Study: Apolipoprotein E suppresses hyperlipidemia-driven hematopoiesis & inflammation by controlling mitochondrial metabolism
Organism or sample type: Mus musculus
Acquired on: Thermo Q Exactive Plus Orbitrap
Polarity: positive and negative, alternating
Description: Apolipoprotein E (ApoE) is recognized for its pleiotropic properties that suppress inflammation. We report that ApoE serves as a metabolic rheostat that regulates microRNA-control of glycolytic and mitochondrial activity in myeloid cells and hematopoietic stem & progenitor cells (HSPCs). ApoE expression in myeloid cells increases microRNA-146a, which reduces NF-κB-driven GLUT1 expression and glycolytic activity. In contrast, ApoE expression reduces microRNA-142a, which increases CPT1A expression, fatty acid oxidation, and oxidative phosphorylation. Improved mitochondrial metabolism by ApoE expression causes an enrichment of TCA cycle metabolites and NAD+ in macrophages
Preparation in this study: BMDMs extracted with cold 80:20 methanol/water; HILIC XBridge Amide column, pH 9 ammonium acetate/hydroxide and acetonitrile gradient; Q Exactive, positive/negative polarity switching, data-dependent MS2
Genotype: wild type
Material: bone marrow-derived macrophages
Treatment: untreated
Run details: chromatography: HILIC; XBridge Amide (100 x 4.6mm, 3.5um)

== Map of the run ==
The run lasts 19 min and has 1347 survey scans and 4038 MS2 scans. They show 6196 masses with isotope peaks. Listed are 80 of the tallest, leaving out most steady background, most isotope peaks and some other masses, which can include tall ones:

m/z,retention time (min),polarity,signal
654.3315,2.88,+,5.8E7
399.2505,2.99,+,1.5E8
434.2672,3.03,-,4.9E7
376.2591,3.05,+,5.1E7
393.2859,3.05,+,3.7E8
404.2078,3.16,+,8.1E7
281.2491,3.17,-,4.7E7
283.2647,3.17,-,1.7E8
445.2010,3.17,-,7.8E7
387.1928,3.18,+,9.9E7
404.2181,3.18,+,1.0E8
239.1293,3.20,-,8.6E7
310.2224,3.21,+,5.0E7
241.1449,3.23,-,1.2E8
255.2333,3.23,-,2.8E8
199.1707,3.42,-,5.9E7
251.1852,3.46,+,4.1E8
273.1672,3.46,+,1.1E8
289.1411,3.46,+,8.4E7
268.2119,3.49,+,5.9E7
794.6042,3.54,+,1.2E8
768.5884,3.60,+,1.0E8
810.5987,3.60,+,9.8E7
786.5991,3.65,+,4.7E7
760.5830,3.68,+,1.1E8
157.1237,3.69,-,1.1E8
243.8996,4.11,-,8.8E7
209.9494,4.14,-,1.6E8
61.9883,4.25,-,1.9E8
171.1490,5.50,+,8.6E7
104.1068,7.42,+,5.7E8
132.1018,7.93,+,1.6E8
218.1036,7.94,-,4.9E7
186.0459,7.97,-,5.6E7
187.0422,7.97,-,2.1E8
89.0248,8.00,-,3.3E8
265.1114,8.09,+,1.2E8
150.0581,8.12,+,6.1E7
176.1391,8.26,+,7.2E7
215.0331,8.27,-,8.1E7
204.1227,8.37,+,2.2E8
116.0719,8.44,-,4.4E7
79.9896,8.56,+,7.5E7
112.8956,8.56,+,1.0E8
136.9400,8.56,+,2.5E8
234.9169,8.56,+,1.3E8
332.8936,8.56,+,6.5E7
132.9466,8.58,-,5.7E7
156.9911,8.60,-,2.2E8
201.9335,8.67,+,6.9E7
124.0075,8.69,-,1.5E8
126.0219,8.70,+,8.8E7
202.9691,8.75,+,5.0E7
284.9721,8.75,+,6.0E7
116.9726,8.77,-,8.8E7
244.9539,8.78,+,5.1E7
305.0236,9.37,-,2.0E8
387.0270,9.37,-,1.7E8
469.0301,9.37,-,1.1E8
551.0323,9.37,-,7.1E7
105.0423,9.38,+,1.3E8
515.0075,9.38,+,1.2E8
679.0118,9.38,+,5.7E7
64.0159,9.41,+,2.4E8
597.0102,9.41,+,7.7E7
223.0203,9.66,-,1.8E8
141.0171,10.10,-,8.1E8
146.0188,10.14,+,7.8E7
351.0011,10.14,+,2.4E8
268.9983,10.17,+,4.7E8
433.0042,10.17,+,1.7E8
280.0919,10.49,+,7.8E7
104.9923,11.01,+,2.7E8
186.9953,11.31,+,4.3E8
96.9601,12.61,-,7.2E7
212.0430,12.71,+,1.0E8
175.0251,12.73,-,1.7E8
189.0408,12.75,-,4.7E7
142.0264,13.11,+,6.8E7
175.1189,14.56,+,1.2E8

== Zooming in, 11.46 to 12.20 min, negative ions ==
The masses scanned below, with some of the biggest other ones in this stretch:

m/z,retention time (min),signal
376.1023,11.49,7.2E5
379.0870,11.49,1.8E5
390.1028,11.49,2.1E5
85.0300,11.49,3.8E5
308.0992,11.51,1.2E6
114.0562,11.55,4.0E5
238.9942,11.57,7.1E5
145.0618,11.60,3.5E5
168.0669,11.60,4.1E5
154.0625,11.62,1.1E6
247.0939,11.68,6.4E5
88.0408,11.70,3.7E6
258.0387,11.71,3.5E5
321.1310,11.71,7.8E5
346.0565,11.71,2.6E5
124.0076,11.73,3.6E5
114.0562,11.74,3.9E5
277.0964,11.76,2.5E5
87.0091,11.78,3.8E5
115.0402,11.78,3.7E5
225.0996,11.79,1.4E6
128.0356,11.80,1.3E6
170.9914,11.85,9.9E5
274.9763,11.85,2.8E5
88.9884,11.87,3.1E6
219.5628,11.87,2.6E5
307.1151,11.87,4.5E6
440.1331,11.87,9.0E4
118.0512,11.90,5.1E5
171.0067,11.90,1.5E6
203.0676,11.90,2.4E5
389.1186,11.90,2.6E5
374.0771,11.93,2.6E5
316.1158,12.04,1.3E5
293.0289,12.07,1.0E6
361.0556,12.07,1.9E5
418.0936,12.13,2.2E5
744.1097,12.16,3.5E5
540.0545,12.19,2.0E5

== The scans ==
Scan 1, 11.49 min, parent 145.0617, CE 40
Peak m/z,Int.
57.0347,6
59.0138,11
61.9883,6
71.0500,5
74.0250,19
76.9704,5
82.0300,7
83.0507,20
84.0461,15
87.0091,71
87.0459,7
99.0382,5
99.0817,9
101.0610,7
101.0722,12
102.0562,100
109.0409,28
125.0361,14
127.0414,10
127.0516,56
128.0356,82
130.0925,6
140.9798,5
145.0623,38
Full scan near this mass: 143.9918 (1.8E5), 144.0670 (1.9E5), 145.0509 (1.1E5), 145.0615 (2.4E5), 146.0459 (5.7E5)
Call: Composition C5H9N2O3-; not identified further. (p = 1.00). Class: Carboxylic acids and derivatives.
Peak assignments:
  57.0347 C3H5O- loss of C2H4N2O2
  59.0138 C2H3O2- loss of C3H6N2O
  71.0500 C4H7O- loss of CH2N2O2
  74.0250 C2H4NO2- loss of C3H5NO
  82.0300 C4H4NO- loss of CH5NO2
  84.0461 C4H6NO- loss of CH3NO2
  87.0091 C3H3O3- loss of C2H6N2
  87.0459 C4H7O2- loss of CH2N2O
  101.0722 C4H9N2O- loss of CO2
  102.0562 C4H8NO2- loss of HNCO
  109.0409 C5H5N2O- loss of 2 H2O
  127.0516 C5H7N2O2- loss of H2O
  128.0356 C5H6NO3- loss of NH3
  145.0623 C5H9N2O3- precursor

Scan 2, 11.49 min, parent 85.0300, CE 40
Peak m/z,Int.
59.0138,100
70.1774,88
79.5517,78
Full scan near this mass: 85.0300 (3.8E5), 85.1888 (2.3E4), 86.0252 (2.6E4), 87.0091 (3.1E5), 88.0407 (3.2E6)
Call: Composition C4H5O2-; not identified further. This ion alone may not settle the call. Some main peaks are unassigned, so the spectrum may be mixed.

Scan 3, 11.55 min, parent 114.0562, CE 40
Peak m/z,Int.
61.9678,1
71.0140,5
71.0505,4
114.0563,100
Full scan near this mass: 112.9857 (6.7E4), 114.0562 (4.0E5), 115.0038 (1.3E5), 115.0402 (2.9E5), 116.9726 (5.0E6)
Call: Ion C5H8NO2-, likely [M-H]- of C5H9NO2; structure open. (p = 0.80).
Peak assignments:
  71.0140 C3H3O2- loss of C2H5N
  71.0505 C4H7O- loss of HNCO
  114.0563 C5H8NO2- precursor

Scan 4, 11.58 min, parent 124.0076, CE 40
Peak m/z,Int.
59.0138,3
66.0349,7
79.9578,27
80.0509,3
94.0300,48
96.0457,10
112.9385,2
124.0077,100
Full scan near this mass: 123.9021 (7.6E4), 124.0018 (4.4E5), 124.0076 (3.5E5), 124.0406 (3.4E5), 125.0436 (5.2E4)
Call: Composition C2H6NO3S-; not identified further. The spectrum may be mixed.

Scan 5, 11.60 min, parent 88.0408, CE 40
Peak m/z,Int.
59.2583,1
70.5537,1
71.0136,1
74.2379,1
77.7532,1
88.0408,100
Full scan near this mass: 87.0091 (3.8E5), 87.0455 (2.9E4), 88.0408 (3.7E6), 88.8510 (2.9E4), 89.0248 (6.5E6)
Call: Composition C3H6NO2-; not identified further. A better scan would help confirm this.

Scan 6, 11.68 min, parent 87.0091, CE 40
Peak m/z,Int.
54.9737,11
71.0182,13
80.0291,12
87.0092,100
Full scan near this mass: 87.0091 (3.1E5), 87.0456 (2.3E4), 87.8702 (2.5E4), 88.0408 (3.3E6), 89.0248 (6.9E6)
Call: Ion formula probably C3H3O3-. May be an in-source fragment.

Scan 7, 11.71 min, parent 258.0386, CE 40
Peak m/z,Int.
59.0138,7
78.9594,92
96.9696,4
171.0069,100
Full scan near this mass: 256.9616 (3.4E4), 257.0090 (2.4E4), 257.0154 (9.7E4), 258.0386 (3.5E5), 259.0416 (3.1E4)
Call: Tentatively glycero-3-phosphoserine, NC(COP(=O)(O)OCC(O)CO)C(=O)O (C6H14NO8P, [M-H]-). (p = 0.64). Class: Glycerophospholipids.
Possible structures for C6H14NO8P [M-H]- (probability):
  glycero-3-phosphoserine, NC(COP(=O)(O)OCC(O)CO)C(=O)O 0.64
  NC(COP(=O)(O)OC(CO)CO)C(=O)O 0.05
  something else 0.31
Peak assignments:
  59.0138 C2H3O2-
  78.9594 O3P-
  171.0069 C3H8O6P- loss of C3H5NO2

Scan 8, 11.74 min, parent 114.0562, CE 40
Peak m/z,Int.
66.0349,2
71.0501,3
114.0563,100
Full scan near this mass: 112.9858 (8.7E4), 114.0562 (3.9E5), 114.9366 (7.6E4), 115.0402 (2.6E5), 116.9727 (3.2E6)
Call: Composition C5H8NO2-; not identified further. A better scan would help confirm this. (p = 0.97).
Peak assignments:
  66.0349 C4H4N- loss of CH4O2
  71.0501 C4H7O- loss of HNCO
  114.0563 C5H8NO2- precursor

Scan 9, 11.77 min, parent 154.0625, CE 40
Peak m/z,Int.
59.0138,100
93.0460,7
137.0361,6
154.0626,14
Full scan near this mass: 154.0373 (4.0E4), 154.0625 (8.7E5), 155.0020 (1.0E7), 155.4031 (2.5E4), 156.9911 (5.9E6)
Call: Composition C6H8N3O2-; not identified further. (p = 0.99). Class: Carboxylic acids and derivatives.
Peak assignments:
  59.0138 C2H3O2- loss of C4H5N3
  93.0460 C5H5N2- loss of CH3NO2
  137.0361 C6H5N2O2- loss of NH3
  154.0626 C6H8N3O2- precursor

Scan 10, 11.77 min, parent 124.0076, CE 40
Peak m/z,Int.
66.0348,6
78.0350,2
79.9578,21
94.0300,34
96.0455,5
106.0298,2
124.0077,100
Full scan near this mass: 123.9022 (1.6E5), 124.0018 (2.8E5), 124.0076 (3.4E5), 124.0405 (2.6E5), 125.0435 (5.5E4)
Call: Composition C2H6NO3S-; not identified further. The spectrum may be mixed.

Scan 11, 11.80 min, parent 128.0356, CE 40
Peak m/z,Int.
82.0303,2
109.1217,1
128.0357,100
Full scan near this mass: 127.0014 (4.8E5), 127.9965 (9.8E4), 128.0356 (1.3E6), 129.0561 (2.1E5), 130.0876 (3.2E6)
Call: Composition C5H6NO3-; not identified further. A better scan would help confirm this. (p = 0.98).
Peak assignments:
  82.0303 C4H4NO- loss of CH2O2
  128.0357 C5H6NO3- precursor

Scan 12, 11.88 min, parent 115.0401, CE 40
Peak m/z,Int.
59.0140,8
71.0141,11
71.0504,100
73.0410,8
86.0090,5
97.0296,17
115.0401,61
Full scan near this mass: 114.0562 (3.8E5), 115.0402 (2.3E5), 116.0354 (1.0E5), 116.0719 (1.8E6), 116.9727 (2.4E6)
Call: Ion C5H7O3-, likely [M-H]- of C5H8O3; structure open. (p = 1.00).
Possible structures for C5H8O3 [M-H]- (probability):
  5-oxopentanoate, O=CCCCC(=O)O 0.12
  4-hydroxypent-3-enoic acid, CC(O)=CCC(=O)O 0.05
  something else 0.83
Peak assignments:
  59.0140 C2H3O2- loss of C3H4O
  71.0141 C3H3O2- loss of C2H4O
  71.0504 C4H7O- loss of CO2
  97.0296 C5H5O2- loss of H2O
  115.0401 C5H7O3- precursor

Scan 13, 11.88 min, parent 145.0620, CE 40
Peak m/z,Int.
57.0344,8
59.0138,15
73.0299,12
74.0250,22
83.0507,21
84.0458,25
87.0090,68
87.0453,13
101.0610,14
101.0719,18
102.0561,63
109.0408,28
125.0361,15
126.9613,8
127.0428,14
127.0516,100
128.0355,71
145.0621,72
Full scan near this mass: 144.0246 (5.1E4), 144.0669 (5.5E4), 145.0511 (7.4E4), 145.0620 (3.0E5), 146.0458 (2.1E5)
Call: Composition C5H9N2O3-; not identified further. (p = 1.00). Class: Carboxylic acids and derivatives.
Peak assignments:
  57.0344 C3H5O- loss of C2H4N2O2
  59.0138 C2H3O2- loss of C3H6N2O
  73.0299 C3H5O2- loss of C2H4N2O
  74.0250 C2H4NO2- loss of C3H5NO
  84.0458 C4H6NO- loss of CH3NO2
  87.0090 C3H3O3- loss of C2H6N2
  87.0453 C4H7O2- loss of CH2N2O
  101.0719 C4H9N2O- loss of CO2
  102.0561 C4H8NO2- loss of HNCO
  109.0408 C5H5N2O- loss of 2 H2O
  127.0516 C5H7N2O2- loss of H2O
  128.0355 C5H6NO3- loss of NH3
  145.0621 C5H9N2O3- precursor

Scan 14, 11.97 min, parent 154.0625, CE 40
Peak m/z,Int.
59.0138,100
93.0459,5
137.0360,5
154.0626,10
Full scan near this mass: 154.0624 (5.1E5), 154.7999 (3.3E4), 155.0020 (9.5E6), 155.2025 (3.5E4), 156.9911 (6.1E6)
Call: Composition C6H8N3O2-; not identified further. (p = 0.99). Class: Carboxylic acids and derivatives.
Peak assignments:
  59.0138 C2H3O2- loss of C4H5N3
  93.0459 C5H5N2- loss of CH3NO2
  137.0360 C6H5N2O2- loss of NH3
  154.0626 C6H8N3O2- precursor

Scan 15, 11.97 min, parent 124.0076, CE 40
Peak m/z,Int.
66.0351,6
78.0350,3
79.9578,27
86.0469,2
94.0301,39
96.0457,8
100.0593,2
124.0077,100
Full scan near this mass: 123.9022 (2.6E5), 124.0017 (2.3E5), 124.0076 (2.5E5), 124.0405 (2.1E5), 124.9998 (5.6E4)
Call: Composition C2H6NO3S-; not identified further. The spectrum may be mixed.

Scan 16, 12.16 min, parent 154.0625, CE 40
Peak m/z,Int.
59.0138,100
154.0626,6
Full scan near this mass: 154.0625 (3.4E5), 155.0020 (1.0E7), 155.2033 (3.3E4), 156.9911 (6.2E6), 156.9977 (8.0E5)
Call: Composition C6H8N3O2-; not identified further. (p = 0.99). Class: Carboxylic acids and derivatives.
Peak assignments:
  59.0138 C2H3O2- loss of C4H5N3
  154.0626 C6H8N3O2- precursor

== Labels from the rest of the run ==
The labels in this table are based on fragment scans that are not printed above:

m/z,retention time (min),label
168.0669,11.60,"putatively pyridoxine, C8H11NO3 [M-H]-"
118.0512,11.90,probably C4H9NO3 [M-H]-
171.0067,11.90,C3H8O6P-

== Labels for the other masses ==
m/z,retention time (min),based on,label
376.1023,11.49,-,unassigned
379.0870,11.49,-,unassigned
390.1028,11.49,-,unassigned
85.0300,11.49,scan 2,probably C4H5O2- (the spectrum may be mixed)
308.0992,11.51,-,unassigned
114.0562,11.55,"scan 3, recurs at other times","probably C5H9NO2 [M-H]- (perhaps background, or a peak's tail)"
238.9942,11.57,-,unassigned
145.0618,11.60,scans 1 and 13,C5H9N2O3-
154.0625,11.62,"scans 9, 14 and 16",C6H8N3O2-
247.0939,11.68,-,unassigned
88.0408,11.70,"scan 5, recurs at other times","probably C3H6NO2- (perhaps background, or a peak's tail)"
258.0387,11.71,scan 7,"tentatively glycero-3-phosphoserine, C6H14NO8P [M-H]-"
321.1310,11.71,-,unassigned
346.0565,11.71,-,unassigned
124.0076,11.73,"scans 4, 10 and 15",probably C2H6NO3S- (the spectrum may be mixed)
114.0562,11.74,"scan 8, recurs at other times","probably C5H8NO2- (perhaps background, or a peak's tail)"
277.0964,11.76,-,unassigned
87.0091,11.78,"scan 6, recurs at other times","tentatively C3H3O3- (perhaps background, or a peak's tail)"
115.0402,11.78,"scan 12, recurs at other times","probably C5H8O3 [M-H]- (perhaps background, or a peak's tail)"
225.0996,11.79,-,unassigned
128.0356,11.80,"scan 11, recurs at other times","probably C5H6NO3- (perhaps background, or a peak's tail)"
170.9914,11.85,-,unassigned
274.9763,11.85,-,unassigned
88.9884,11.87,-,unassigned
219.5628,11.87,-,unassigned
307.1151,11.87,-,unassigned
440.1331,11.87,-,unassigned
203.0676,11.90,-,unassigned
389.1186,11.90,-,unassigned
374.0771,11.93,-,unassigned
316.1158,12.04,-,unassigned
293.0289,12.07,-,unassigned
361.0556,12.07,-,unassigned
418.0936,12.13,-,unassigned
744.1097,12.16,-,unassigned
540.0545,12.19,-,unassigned